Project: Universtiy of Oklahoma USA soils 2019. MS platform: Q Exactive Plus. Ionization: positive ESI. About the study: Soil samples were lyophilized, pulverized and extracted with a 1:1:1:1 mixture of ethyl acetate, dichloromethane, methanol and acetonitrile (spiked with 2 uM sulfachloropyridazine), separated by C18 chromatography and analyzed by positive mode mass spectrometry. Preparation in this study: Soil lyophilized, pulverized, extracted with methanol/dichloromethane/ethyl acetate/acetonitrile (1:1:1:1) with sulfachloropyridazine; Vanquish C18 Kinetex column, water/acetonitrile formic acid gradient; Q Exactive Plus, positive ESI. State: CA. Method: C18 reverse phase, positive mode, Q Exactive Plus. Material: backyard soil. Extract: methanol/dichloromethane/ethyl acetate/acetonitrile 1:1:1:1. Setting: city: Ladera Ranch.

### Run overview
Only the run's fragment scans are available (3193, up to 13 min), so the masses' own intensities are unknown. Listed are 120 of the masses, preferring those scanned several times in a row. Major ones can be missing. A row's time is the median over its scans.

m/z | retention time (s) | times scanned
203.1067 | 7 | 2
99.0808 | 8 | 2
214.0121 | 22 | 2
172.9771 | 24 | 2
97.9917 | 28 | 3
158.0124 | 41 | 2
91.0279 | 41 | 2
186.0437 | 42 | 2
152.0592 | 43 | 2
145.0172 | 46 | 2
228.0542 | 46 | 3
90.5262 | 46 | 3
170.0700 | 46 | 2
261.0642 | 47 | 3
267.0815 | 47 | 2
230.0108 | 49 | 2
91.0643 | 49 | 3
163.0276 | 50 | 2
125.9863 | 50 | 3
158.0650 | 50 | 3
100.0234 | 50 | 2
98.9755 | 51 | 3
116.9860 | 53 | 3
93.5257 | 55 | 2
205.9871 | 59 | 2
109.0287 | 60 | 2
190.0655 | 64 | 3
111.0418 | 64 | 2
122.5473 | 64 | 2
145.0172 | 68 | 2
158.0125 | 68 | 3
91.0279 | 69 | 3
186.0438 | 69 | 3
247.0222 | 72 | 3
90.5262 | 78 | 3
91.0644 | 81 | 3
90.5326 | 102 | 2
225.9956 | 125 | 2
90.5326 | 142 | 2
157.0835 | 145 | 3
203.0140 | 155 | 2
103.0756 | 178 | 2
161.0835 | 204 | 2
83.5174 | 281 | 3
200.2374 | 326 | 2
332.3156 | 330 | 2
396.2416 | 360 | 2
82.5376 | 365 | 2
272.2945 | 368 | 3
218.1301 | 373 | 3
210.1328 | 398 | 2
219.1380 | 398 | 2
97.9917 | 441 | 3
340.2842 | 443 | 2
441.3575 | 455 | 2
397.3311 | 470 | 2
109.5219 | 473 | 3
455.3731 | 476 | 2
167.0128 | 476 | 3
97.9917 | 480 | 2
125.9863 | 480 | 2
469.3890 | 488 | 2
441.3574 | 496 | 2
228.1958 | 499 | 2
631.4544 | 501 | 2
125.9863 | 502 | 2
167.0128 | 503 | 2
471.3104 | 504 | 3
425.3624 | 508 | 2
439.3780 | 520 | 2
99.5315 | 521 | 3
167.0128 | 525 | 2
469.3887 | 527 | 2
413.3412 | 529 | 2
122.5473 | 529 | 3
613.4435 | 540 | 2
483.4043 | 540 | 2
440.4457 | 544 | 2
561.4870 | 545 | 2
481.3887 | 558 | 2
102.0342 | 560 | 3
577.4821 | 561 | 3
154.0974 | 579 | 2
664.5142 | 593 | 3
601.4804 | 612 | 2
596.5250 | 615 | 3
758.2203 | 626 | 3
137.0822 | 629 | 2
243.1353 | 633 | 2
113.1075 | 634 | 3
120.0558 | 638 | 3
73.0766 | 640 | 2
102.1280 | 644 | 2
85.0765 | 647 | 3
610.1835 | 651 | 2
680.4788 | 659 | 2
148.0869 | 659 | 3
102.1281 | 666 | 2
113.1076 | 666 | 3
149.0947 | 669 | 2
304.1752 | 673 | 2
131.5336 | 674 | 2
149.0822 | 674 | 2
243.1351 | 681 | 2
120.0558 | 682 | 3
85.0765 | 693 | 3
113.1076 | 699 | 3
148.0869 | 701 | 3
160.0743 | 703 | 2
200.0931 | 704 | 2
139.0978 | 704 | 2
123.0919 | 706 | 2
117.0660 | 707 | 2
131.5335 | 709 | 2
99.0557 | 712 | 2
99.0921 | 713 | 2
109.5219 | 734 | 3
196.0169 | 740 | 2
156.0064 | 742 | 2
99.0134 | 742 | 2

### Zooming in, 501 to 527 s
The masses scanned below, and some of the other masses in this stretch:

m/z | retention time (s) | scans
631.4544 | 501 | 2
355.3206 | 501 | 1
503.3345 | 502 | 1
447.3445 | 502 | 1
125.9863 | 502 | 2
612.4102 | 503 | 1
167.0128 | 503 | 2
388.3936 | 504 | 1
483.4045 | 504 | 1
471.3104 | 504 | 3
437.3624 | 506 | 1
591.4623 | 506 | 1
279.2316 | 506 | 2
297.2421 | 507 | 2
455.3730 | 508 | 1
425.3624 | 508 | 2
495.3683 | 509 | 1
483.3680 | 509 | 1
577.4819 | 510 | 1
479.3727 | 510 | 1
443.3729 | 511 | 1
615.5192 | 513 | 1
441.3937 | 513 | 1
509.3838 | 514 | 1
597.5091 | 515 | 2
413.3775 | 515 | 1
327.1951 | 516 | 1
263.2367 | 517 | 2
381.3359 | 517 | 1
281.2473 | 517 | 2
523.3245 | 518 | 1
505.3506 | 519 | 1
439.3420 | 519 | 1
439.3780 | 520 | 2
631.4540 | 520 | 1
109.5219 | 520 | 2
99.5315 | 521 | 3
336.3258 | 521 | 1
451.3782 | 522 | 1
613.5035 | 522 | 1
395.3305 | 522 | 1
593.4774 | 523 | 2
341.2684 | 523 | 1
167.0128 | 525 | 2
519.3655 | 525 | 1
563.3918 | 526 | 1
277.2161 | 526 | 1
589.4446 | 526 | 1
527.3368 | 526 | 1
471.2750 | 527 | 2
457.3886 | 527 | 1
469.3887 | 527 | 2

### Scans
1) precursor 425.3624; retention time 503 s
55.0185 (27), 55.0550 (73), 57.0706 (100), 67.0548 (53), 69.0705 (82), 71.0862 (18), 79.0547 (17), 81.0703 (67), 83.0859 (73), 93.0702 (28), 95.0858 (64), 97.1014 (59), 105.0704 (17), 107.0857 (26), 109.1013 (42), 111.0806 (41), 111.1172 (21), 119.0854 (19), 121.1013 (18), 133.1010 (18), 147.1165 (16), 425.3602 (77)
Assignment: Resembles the [M+H]+ spectrum of MG 24:1 (m/z 441.3938); the precursor differs by -CH4. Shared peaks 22, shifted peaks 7. That gives C26H48O4 ([M+H]+). The formula is firmer than the structure.
Peak assignments: 55.0185: C3H3O+; 55.0550: C4H7+; 57.0706: C4H9+; 67.0548: C5H7+; 69.0705: C5H9+; 71.0862: C5H11+; 79.0547: C6H7+; 81.0703: C6H9+; 83.0859: C6H11+; 93.0702: C7H9+; 95.0858: C7H11+; 97.1014: C7H13+; 105.0704: C8H9+; 107.0857: C8H11+; 109.1013: C8H13+; 111.0806: C7H11O+; 111.1172: C8H15+; 119.0854: C9H11+; 121.1013: C9H13+; 133.1010: C10H13+; 147.1165: C11H15+; 425.3602: C26H49O4+ (precursor)

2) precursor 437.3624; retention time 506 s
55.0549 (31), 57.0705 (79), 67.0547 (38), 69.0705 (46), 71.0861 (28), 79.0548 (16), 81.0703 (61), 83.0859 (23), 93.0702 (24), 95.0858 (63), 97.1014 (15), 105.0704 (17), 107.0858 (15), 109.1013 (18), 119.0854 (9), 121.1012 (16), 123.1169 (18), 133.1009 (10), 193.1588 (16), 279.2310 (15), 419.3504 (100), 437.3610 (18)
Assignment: Ion formula C27H49O4+; adduct and structure open. (p = 0.99).
Peak assignments: 55.0549: C4H7+; 57.0705: C4H9+; 67.0547: C5H7+; 69.0705: C5H9+; 71.0861: C5H11+; 79.0548: C6H7+; 81.0703: C6H9+; 83.0859: C6H11+; 93.0702: C7H9+; 95.0858: C7H11+; 97.1014: C7H13+; 105.0704: C8H9+; 107.0858: C8H11+; 109.1013: C8H13+; 119.0854: C9H11+; 121.1012: C9H13+; 123.1169: C9H15+; 133.1009: C10H13+; 193.1588: C13H21O+; 437.3610: C27H49O4+ (precursor)

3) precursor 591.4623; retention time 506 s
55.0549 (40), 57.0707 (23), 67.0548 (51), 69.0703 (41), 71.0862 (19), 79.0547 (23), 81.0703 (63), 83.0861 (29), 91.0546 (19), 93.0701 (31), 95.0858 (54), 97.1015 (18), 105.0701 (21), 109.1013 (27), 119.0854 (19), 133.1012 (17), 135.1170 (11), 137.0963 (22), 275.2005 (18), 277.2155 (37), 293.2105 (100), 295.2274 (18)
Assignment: Ion formula probably C36H63O6+. (p = 0.80).
Peak assignments: 55.0549: C4H7+; 57.0707: C4H9+; 67.0548: C5H7+; 69.0703: C5H9+; 71.0862: C5H11+; 79.0547: C6H7+; 81.0703: C6H9+; 83.0861: C6H11+; 91.0546: C7H7+; 93.0701: C7H9+; 95.0858: C7H11+; 97.1015: C7H13+; 105.0701: C8H9+; 109.1013: C8H13+; 119.0854: C9H11+; 133.1012: C10H13+; 135.1170: C10H15+; 137.0963: C9H13O+; 275.2005: C18H27O2+; 295.2274: C18H31O3+

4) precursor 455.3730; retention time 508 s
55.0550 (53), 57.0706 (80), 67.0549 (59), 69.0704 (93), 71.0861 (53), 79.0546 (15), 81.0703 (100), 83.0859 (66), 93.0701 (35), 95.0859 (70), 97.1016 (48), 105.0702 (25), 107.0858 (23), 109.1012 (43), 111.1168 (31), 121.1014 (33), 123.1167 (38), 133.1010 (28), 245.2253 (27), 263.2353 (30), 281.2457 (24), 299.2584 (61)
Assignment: Ion formula C27H51O5+; adduct and structure open. This ion alone may not settle the call. (p = 0.93).
Peak assignments: 55.0550: C4H7+; 57.0706: C4H9+; 67.0549: C5H7+; 69.0704: C5H9+; 71.0861: C5H11+; 79.0546: C6H7+; 81.0703: C6H9+; 83.0859: C6H11+; 93.0701: C7H9+; 95.0859: C7H11+; 97.1016: C7H13+; 105.0702: C8H9+; 107.0858: C8H11+; 109.1012: C8H13+; 111.1168: C8H15+; 121.1014: C9H13+; 123.1167: C9H15+; 133.1010: C10H13+; 299.2584: C18H35O3+ (C9H16O2 lost)

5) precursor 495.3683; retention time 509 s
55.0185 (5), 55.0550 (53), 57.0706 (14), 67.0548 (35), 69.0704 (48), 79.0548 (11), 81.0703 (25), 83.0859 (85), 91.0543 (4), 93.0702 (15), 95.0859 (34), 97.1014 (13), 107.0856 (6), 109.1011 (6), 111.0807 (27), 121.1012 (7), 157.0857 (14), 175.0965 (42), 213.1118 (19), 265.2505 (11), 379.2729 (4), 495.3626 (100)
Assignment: By mass alone: 121.1012 C9H13+, 111.0807 C7H11O+, 109.1011 C8H13+, 107.0856 C8H11+, 97.1014 C7H13+, 95.0859 C7H11+, 93.0702 C7H9+, 83.0859 C6H11+, 81.0703 C6H9+, 79.0548 C6H7+, 69.0704 C5H9+, 67.0548 C5H7+, 55.0185 C3H3O+.

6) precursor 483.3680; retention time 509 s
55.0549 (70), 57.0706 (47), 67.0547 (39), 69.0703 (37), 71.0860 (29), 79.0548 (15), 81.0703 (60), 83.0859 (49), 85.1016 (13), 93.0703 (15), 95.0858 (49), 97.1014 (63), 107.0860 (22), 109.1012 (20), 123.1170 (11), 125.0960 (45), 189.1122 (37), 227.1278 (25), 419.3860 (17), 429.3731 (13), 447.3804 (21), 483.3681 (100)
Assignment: Candidate ion formulas, none certain: C28H51O6+, score 0.86. Top candidate: [M+H]+ of C28H50O6. Under C28H51O6+: assigned ions: 227.1278 C12H19O4+, 189.1122 C9H17O4+, 125.0960 C8H13O+, 123.1170 C9H15+, 109.1012 C8H13+, 107.0860 C8H11+, 97.1014 C7H13+, 95.0858 C7H11+, 93.0703 C7H9+, 85.1016 C6H13+, 83.0859 C6H11+, 81.0703 C6H9+, 79.0548 C6H7+, 71.0860 C5H11+, 69.0703 C5H9+, 67.0547 C5H7+, 57.0706 C4H9+, 55.0549 C4H7+.

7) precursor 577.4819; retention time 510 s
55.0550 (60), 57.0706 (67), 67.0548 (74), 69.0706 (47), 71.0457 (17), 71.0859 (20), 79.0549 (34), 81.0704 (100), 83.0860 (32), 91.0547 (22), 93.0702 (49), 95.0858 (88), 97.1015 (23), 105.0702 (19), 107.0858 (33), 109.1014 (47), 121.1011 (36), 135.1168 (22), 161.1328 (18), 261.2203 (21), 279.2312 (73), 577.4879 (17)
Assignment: Ion formula probably C36H65O5+. This spectrum alone may not be enough to confirm it. (p = 0.69).
Peak assignments: 55.0550: C4H7+; 57.0706: C4H9+; 67.0548: C5H7+; 69.0706: C5H9+; 71.0859: C5H11+; 79.0549: C6H7+; 81.0704: C6H9+; 83.0860: C6H11+; 91.0547: C7H7+; 93.0702: C7H9+; 95.0858: C7H11+; 97.1015: C7H13+; 105.0702: C8H9+; 107.0858: C8H11+; 109.1014: C8H13+; 121.1011: C9H13+; 135.1168: C10H15+; 161.1328: C12H17+; 577.4879: C36H65O5+ (precursor)

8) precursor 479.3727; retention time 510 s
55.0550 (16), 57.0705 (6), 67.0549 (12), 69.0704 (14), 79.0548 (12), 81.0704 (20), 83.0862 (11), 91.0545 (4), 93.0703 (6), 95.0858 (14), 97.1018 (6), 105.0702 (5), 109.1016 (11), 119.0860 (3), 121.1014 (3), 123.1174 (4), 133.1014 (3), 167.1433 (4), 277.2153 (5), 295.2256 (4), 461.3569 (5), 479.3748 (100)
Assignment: Ion formula probably C29H51O5+.
Peak assignments: 55.0550: C4H7+; 57.0705: C4H9+; 67.0549: C5H7+; 69.0704: C5H9+; 79.0548: C6H7+; 81.0704: C6H9+; 83.0862: C6H11+; 91.0545: C7H7+; 93.0703: C7H9+; 95.0858: C7H11+; 97.1018: C7H13+; 105.0702: C8H9+; 109.1016: C8H13+; 119.0860: C9H11+; 121.1014: C9H13+; 123.1174: C9H15+; 133.1014: C10H13+; 167.1433: C11H19O+; 479.3748: C29H51O5+ (precursor)

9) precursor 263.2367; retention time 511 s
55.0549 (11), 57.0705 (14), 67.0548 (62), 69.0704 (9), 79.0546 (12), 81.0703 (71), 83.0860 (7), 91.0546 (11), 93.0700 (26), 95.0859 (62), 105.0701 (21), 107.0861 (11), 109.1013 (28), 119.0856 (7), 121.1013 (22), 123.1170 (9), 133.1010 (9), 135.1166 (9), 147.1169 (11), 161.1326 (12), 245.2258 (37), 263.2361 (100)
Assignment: Ion formula C18H31O+; adduct and structure open. (p = 1.00). Class: Fatty Acyls.
Peak assignments: 55.0549: C4H7+; 57.0705: C4H9+; 67.0548: C5H7+ (C13H24O lost); 69.0704: C5H9+ (C13H22O lost); 79.0546: C6H7+ (C12H24O lost); 81.0703: C6H9+ (C12H22O lost); 83.0860: C6H11+ (C12H20O lost); 91.0546: C7H7+ (C11H24O lost); 93.0700: C7H9+ (C11H22O lost); 95.0859: C7H11+ (C11H20O lost); 105.0701: C8H9+ (C10H22O lost); 107.0861: C8H11+ (C10H20O lost); 109.1013: C8H13+ (C10H18O lost); 119.0856: C9H11+ (C9H20O lost); 121.1013: C9H13+ (C9H18O lost); 123.1170: C9H15+ (C9H16O lost); 133.1010: C10H13+ (C8H18O lost); 135.1166: C10H15+ (C8H16O lost); 147.1169: C11H15+ (C7H16O lost); 161.1326: C12H17+ (C6H14O lost); 263.2361: C18H31O+ (precursor)

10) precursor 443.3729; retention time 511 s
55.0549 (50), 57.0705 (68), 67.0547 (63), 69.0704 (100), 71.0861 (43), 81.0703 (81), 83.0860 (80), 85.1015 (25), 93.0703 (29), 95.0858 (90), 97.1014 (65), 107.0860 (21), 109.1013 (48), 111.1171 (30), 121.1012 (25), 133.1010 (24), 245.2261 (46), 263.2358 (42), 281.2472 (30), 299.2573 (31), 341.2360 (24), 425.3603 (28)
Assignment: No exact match. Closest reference: Nephromopsic acid, CCCCCCCCCCCCCC1OC(=O)C(C)C1C(=O)O ([M+CH3OH+H]+ 359.2792), shifted by +84.0939 (+C6H12). (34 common, 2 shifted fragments) Formula C25H46O4, [M+CH3OH+H]+. Probably C6H12 more (longer chain); the site is not known. The link is tentative.
Peak assignments: 55.0549: C4H7+; 57.0705: C4H9+; 67.0547: C5H7+; 69.0704: C5H9+; 71.0861: C5H11+; 81.0703: C6H9+; 83.0860: C6H11+; 93.0703: C7H9+; 95.0858: C7H11+; 97.1014: C7H13+; 107.0860: C8H11+; 109.1013: C8H13+; 111.1171: C8H15+; 121.1012: C9H13+; 133.1010: C10H13+; 281.2472: C18H33O2+ (C8H18O3 lost)

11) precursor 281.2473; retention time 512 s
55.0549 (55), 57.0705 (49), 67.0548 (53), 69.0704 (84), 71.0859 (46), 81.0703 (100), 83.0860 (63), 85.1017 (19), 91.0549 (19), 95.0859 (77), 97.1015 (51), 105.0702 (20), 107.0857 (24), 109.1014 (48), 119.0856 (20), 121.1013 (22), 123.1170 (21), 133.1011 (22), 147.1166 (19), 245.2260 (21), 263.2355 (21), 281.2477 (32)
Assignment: Ion formula C18H33O2+; adduct and structure open. (p = 1.00). Class: Fatty Acyls.
Peak assignments: 55.0549: C4H7+; 57.0705: C4H9+; 67.0548: C5H7+; 69.0704: C5H9+; 71.0859: C5H11+; 81.0703: C6H9+; 83.0860: C6H11+ (C12H22O2 lost); 85.1017: C6H13+ (C12H20O2 lost); 91.0549: C7H7+; 95.0859: C7H11+ (C11H22O2 lost); 97.1015: C7H13+ (C11H20O2 lost); 105.0702: C8H9+; 107.0857: C8H11+ (C10H22O2 lost); 109.1014: C8H13+ (C10H20O2 lost); 119.0856: C9H11+; 121.1013: C9H13+ (C9H20O2 lost); 123.1170: C9H15+ (C9H18O2 lost); 133.1011: C10H13+; 147.1166: C11H15+; 245.2260: C18H29+ (2 H2O lost); 281.2477: C18H33O2+ (precursor)

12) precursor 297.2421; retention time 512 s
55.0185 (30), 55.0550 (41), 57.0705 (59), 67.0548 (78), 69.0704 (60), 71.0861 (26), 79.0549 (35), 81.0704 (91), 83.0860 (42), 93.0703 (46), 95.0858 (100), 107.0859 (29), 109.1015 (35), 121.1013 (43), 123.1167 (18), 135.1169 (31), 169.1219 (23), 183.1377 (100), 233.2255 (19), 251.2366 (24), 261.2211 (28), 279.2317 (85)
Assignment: Ion formula C18H33O3+; adduct and structure open. (p = 1.00).
Peak assignments: 55.0185: C3H3O+; 55.0550: C4H7+; 57.0705: C4H9+; 67.0548: C5H7+; 69.0704: C5H9+; 71.0861: C5H11+; 79.0549: C6H7+; 81.0704: C6H9+; 83.0860: C6H11+; 93.0703: C7H9+; 95.0858: C7H11+; 107.0859: C8H11+ (C10H22O3 lost); 109.1015: C8H13+ (C10H20O3 lost); 121.1013: C9H13+ (C9H20O3 lost); 123.1167: C9H15+ (C9H18O3 lost); 135.1169: C10H15+ (C8H18O3 lost); 169.1219: C10H17O2+ (C8H16O lost); 183.1377: C11H19O2+ (C7H14O lost); 251.2366: C17H31O+ (CH2O2 lost); 261.2211: C18H29O+ (2 H2O lost); 279.2317: C18H31O2+ (H2O lost)

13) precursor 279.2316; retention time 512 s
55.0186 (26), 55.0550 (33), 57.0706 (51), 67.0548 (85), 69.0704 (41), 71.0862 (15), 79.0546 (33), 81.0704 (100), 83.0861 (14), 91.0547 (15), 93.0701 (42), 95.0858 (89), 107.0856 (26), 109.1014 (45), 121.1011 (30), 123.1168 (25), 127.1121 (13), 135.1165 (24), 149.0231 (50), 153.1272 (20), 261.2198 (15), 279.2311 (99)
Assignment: Ion formula C18H31O2+; adduct and structure open. (p = 1.00). Class: Fatty Acyls.
Peak assignments: 55.0186: C3H3O+; 55.0550: C4H7+; 57.0706: C4H9+; 67.0548: C5H7+; 69.0704: C5H9+; 71.0862: C5H11+; 79.0546: C6H7+; 81.0704: C6H9+ (C12H22O2 lost); 83.0861: C6H11+ (C12H20O2 lost); 91.0547: C7H7+ (C11H24O2 lost); 93.0701: C7H9+ (C11H22O2 lost); 95.0858: C7H11+ (C11H20O2 lost); 107.0856: C8H11+ (C10H20O2 lost); 109.1014: C8H13+ (C10H18O2 lost); 121.1011: C9H13+ (C9H18O2 lost); 123.1168: C9H15+ (C9H16O2 lost); 127.1121: C8H15O+ (C10H16O lost); 135.1165: C10H15+ (C8H16O2 lost); 153.1272: C10H17O+ (C8H14O lost); 279.2311: C18H31O2+ (precursor)

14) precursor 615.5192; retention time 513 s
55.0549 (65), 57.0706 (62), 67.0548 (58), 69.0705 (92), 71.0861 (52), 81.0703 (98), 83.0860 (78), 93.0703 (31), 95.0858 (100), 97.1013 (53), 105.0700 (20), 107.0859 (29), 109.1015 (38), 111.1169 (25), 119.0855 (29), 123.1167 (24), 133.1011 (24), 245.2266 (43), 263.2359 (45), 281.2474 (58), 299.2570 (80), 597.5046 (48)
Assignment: Ion formula probably C36H71O7+. (p = 0.53).
Peak assignments: 55.0549: C4H7+; 57.0706: C4H9+; 67.0548: C5H7+; 69.0705: C5H9+; 71.0861: C5H11+; 81.0703: C6H9+; 83.0860: C6H11+; 93.0703: C7H9+; 95.0858: C7H11+; 97.1013: C7H13+; 105.0700: C8H9+; 107.0859: C8H11+; 109.1015: C8H13+; 111.1169: C8H15+; 119.0855: C9H11+; 123.1167: C9H15+; 133.1011: C10H13+; 245.2266: C18H29+; 281.2474: C18H33O2+
Ranked candidates for C36H70O7 [M+H]+: CCCCCCCCC(O)C(O)CCCCCCCC(=O)OC(CCCCCCCC(=O)O)C(O)CCCCCCCC 22%; something else 78%

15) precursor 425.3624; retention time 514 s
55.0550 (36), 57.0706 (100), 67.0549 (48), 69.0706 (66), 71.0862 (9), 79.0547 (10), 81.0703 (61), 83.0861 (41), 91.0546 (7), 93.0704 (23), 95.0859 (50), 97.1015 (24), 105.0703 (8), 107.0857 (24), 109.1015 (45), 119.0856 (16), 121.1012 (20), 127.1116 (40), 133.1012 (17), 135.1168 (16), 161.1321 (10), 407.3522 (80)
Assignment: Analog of MG 24:1; mass difference -16.0313, -CH4. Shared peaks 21, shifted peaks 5. So [M+H]+ of C26H48O4. The link is tentative.
Peak assignments: 55.0550: C4H7+; 57.0706: C4H9+; 67.0549: C5H7+; 69.0706: C5H9+; 71.0862: C5H11+; 79.0547: C6H7+; 81.0703: C6H9+; 83.0861: C6H11+; 91.0546: C7H7+; 93.0704: C7H9+; 95.0859: C7H11+; 97.1015: C7H13+; 105.0703: C8H9+; 107.0857: C8H11+; 109.1015: C8H13+; 119.0856: C9H11+; 121.1012: C9H13+; 133.1012: C10H13+; 135.1168: C10H15+; 161.1321: C12H17+

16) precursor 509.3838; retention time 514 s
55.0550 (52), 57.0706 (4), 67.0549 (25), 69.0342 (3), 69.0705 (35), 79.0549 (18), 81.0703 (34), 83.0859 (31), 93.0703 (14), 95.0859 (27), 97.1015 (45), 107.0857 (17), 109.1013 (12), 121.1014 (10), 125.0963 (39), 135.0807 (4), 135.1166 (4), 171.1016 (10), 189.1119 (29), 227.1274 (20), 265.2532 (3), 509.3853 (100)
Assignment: Ion formula probably C30H53O6+. (p = 0.59).
Peak assignments: 55.0550: C4H7+; 57.0706: C4H9+; 67.0549: C5H7+; 69.0342: C4H5O+; 69.0705: C5H9+; 79.0549: C6H7+; 81.0703: C6H9+; 83.0859: C6H11+; 93.0703: C7H9+; 95.0859: C7H11+; 97.1015: C7H13+; 107.0857: C8H11+; 109.1013: C8H13+; 121.1014: C9H13+; 125.0963: C8H13O+; 135.0807: C9H11O+; 135.1166: C10H15+; 171.1016: C9H15O3+; 189.1119: C9H17O4+; 227.1274: C12H19O4+; 265.2532: C18H33O+; 509.3853: C30H53O6+ (precursor)

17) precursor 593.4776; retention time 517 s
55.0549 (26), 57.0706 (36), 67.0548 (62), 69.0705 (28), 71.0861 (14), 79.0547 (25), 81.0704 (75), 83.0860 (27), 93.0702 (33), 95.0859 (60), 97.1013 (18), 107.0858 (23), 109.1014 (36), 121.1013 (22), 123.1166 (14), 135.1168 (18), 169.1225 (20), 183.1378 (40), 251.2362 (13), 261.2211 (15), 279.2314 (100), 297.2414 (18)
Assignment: Ion formula C36H65O6+; adduct and structure open. (p = 0.99).
Peak assignments: 55.0549: C4H7+; 57.0706: C4H9+; 67.0548: C5H7+; 69.0705: C5H9+; 71.0861: C5H11+; 79.0547: C6H7+; 81.0704: C6H9+; 83.0860: C6H11+; 93.0702: C7H9+; 95.0859: C7H11+; 97.1013: C7H13+; 107.0858: C8H11+; 109.1014: C8H13+; 121.1013: C9H13+; 123.1166: C9H15+; 135.1168: C10H15+; 169.1225: C10H17O2+; 183.1378: C11H19O2+; 261.2211: C18H29O+; 279.2314: C18H31O2+

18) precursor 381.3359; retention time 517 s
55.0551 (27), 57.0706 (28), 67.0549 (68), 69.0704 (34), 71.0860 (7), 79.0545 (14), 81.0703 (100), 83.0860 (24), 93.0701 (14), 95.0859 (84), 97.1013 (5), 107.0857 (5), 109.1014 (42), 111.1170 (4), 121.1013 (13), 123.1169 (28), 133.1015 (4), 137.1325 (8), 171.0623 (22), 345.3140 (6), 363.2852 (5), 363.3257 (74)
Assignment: Ion formula C24H45O3+; adduct and structure open. (p = 0.99). Class: Fatty Acyls.
Peak assignments: 55.0551: C4H7+; 57.0706: C4H9+; 67.0549: C5H7+; 69.0704: C5H9+; 71.0860: C5H11+; 79.0545: C6H7+; 81.0703: C6H9+; 83.0860: C6H11+; 93.0701: C7H9+; 95.0859: C7H11+; 97.1013: C7H13+; 107.0857: C8H11+; 109.1014: C8H13+; 111.1170: C8H15+; 121.1013: C9H13+; 123.1169: C9H15+; 133.1015: C10H13+; 137.1325: C10H17+; 363.3257: C24H43O2+ (H2O lost)

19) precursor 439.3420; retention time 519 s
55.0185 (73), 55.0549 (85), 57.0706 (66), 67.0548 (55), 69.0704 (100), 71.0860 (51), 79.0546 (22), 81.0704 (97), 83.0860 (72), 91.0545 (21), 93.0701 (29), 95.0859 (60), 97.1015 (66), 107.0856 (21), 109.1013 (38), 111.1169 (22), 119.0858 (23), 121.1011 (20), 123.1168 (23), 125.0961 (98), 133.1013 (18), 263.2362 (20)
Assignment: Ion formula probably C26H47O5+. (p = 0.78).
Peak assignments: 55.0185: C3H3O+; 55.0549: C4H7+; 57.0706: C4H9+; 67.0548: C5H7+; 69.0704: C5H9+; 71.0860: C5H11+; 79.0546: C6H7+; 81.0704: C6H9+; 83.0860: C6H11+; 91.0545: C7H7+; 93.0701: C7H9+; 95.0859: C7H11+; 97.1015: C7H13+; 107.0856: C8H11+; 109.1013: C8H13+; 111.1169: C8H15+; 119.0858: C9H11+; 121.1011: C9H13+; 123.1168: C9H15+; 125.0961: C8H13O+; 133.1013: C10H13+

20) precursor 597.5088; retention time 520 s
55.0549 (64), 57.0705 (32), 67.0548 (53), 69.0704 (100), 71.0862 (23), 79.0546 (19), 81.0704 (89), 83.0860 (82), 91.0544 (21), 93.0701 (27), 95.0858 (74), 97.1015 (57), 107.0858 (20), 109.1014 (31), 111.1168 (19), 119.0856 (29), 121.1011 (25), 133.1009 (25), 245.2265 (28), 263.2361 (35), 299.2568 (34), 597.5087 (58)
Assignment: Ion formula C36H69O6+; adduct and structure open. (p = 0.92). Class: Fatty Acyls.
Peak assignments: 55.0549: C4H7+; 57.0705: C4H9+; 67.0548: C5H7+; 69.0704: C5H9+; 71.0862: C5H11+; 79.0546: C6H7+; 81.0704: C6H9+; 83.0860: C6H11+; 91.0544: C7H7+; 93.0701: C7H9+; 95.0858: C7H11+; 97.1015: C7H13+; 107.0858: C8H11+; 109.1014: C8H13+; 111.1168: C8H15+; 119.0856: C9H11+; 121.1011: C9H13+; 133.1009: C10H13+; 245.2265: C18H29+; 597.5087: C36H69O6+ (precursor)

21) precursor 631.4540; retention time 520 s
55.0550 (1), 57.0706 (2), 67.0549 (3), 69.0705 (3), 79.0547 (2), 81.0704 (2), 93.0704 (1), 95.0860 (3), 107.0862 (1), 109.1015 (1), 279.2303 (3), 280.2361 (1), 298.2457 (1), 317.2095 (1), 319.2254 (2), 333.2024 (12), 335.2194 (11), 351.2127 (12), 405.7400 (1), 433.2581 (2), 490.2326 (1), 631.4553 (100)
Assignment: Likely formula C36H64O7 ([M+Na]+, ion C36H64NaO7+). (p = 0.92). Class: Fatty Acyls.
Peak assignments: 55.0550: C4H7+; 57.0706: C4H9+; 67.0549: C5H7+; 69.0705: C5H9+; 79.0547: C6H7+; 81.0704: C6H9+; 93.0704: C7H9+; 95.0860: C7H11+; 107.0862: C8H11+; 109.1015: C8H13+; 279.2303: C16H32NaO2+; 317.2095: C18H30NaO3+; 319.2254: C18H32NaO3+; 335.2194: C18H32NaO4+; 433.2581: C23H38NaO6+ (C13H26O lost); 631.4553: C36H64NaO7+ (precursor)

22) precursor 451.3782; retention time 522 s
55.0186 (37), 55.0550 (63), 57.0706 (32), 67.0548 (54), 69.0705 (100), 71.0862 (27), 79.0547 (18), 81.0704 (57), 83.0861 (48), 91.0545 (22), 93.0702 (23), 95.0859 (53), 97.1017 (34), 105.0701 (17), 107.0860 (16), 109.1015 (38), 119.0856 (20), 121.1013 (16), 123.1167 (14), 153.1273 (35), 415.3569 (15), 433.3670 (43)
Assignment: By mass alone: 153.1273 C10H17O+, 123.1167 C9H15+, 121.1013 C9H13+, 119.0856 C9H11+, 109.1015 C8H13+, 107.0860 C8H11+, 105.0701 C8H9+, 97.1017 C7H13+, 95.0859 C7H11+, 93.0702 C7H9+, 91.0545 C7H7+, 83.0861 C6H11+, 81.0704 C6H9+, 79.0547 C6H7+, 71.0862 C5H11+, 69.0705 C5H9+, 67.0548 C5H7+. Often a marker: 91.0545 (benzyl or tropylium); isomers are possible.

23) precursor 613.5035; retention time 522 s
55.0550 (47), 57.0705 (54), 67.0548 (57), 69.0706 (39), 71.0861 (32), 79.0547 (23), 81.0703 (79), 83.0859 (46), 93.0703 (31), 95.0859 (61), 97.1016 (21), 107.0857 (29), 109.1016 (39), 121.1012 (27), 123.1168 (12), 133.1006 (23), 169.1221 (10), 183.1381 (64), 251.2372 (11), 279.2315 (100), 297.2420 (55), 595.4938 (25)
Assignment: Ion formula probably C36H69O7+. (p = 0.69).
Peak assignments: 55.0550: C4H7+; 57.0705: C4H9+; 67.0548: C5H7+; 69.0706: C5H9+; 71.0861: C5H11+; 79.0547: C6H7+; 81.0703: C6H9+; 83.0859: C6H11+; 93.0703: C7H9+; 95.0859: C7H11+; 97.1016: C7H13+; 107.0857: C8H11+; 109.1016: C8H13+; 121.1012: C9H13+; 123.1168: C9H15+; 133.1006: C10H13+; 169.1221: C10H17O2+; 183.1381: C11H19O2+; 251.2372: C17H31O+; 279.2315: C18H31O2+; 297.2420: C18H33O3+; 595.4938: C36H67O6+ (H2O lost)

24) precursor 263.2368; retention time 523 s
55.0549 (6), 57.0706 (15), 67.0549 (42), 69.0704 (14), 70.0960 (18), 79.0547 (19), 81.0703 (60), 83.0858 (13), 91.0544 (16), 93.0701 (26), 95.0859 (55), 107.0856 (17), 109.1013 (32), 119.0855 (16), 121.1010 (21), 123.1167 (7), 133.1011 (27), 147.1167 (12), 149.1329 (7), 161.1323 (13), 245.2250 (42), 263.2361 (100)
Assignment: Ion formula C18H31O+; adduct and structure open. (p = 1.00). Class: Fatty Acyls.
Peak assignments: 55.0549: C4H7+; 57.0706: C4H9+; 67.0549: C5H7+ (C13H24O lost); 69.0704: C5H9+ (C13H22O lost); 79.0547: C6H7+ (C12H24O lost); 81.0703: C6H9+ (C12H22O lost); 83.0858: C6H11+ (C12H20O lost); 91.0544: C7H7+ (C11H24O lost); 93.0701: C7H9+ (C11H22O lost); 95.0859: C7H11+ (C11H20O lost); 107.0856: C8H11+ (C10H20O lost); 109.1013: C8H13+ (C10H18O lost); 119.0855: C9H11+ (C9H20O lost); 121.1010: C9H13+ (C9H18O lost); 123.1167: C9H15+ (C9H16O lost); 133.1011: C10H13+ (C8H18O lost); 147.1167: C11H15+ (C7H16O lost); 149.1329: C11H17+ (C7H14O lost); 161.1323: C12H17+ (C6H14O lost); 263.2361: C18H31O+ (precursor)

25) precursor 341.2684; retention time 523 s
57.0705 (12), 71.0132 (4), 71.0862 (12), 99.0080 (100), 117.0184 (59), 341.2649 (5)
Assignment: [M+H]+ of C20H36O4, probably Bis(2-ethylhexyl), CCCCC(CC)COC(=O)C=CC(=O)OCC(CC)CCCC. (p = 0.80). Class: Fatty Acyls.
Peak assignments: 57.0705: C4H9+ (piece *CCCC); 71.0862: C5H11+; 99.0080: C4H3O3+; 117.0184: C4H5O4+
Ranked candidates for C20H36O4 [M+H]+: Bis(2-ethylhexyl), CCCCC(CC)COC(=O)C=CC(=O)OCC(CC)CCCC 80%; something else 20%

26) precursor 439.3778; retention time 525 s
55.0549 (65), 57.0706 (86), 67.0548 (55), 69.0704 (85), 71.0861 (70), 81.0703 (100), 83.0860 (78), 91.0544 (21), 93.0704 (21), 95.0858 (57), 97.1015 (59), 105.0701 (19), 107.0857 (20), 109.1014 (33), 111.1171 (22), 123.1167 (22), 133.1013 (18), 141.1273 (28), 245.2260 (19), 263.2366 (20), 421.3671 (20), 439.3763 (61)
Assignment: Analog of MG 24:1; mass difference -2.0157, -H2. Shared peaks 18, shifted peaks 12. Formula C27H50O4, [M+H]+. Probably two fewer hydrogens (one more ring or double bond); the site is not known. The scaffold is a hypothesis.
Peak assignments: 55.0549: C4H7+; 57.0706: C4H9+; 67.0548: C5H7+; 69.0704: C5H9+; 71.0861: C5H11+; 81.0703: C6H9+; 83.0860: C6H11+; 91.0544: C7H7+; 93.0704: C7H9+; 95.0858: C7H11+; 97.1015: C7H13+; 105.0701: C8H9+; 107.0857: C8H11+; 109.1014: C8H13+; 111.1171: C8H15+; 123.1167: C9H15+; 133.1013: C10H13+; 439.3763: C27H51O4+ (precursor)

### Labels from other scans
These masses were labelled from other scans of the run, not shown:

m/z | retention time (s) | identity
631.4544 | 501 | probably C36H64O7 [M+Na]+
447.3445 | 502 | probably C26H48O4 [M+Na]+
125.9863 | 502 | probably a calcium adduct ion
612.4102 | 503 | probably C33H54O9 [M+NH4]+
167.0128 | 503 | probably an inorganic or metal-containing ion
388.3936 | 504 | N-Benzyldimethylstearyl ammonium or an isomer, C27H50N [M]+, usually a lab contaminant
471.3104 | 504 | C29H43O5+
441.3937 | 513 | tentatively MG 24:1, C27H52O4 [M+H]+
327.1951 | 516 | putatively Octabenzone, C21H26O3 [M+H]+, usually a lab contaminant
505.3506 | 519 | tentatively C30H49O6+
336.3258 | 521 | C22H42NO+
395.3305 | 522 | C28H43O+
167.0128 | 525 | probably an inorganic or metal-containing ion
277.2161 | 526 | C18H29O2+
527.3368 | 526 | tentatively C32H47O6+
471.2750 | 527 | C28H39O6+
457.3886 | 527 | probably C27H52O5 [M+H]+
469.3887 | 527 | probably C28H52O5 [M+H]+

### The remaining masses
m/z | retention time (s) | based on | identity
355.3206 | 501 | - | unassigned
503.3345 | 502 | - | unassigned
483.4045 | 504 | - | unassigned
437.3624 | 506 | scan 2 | C27H49O4+
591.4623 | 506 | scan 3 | tentatively C36H63O6+
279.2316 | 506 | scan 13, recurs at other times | C18H31O2+ (perhaps background, or a peak's tail)
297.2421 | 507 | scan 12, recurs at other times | C18H33O3+ (perhaps background, or a peak's tail)
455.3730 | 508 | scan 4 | probably C27H51O5+
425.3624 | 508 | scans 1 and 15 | probably C26H48O4 [M+H]+
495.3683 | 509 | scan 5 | unassigned
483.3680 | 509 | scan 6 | unassigned
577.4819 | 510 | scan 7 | tentatively C36H65O5+
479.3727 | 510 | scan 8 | tentatively C29H51O5+
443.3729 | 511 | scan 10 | probably C25H46O4 [M+CH3OH+H]+
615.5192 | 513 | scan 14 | tentatively C36H71O7+
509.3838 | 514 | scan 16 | tentatively C30H53O6+
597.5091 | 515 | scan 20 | C36H69O6+
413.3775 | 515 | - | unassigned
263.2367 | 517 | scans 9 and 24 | C18H31O+
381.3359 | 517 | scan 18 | C24H45O3+
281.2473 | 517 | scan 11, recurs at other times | C18H33O2+ (perhaps background, or a peak's tail)
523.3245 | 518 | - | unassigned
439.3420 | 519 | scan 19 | tentatively C26H47O5+
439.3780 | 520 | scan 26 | probably C27H50O4 [M+H]+
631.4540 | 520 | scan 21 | probably C36H64O7 [M+Na]+
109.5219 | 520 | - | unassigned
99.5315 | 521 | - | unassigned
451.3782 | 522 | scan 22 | unassigned
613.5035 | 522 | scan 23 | tentatively C36H69O7+
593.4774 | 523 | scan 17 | C36H65O6+
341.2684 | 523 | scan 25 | likely Bis(2-ethylhexyl), C20H36O4 [M+H]+, usually a lab contaminant
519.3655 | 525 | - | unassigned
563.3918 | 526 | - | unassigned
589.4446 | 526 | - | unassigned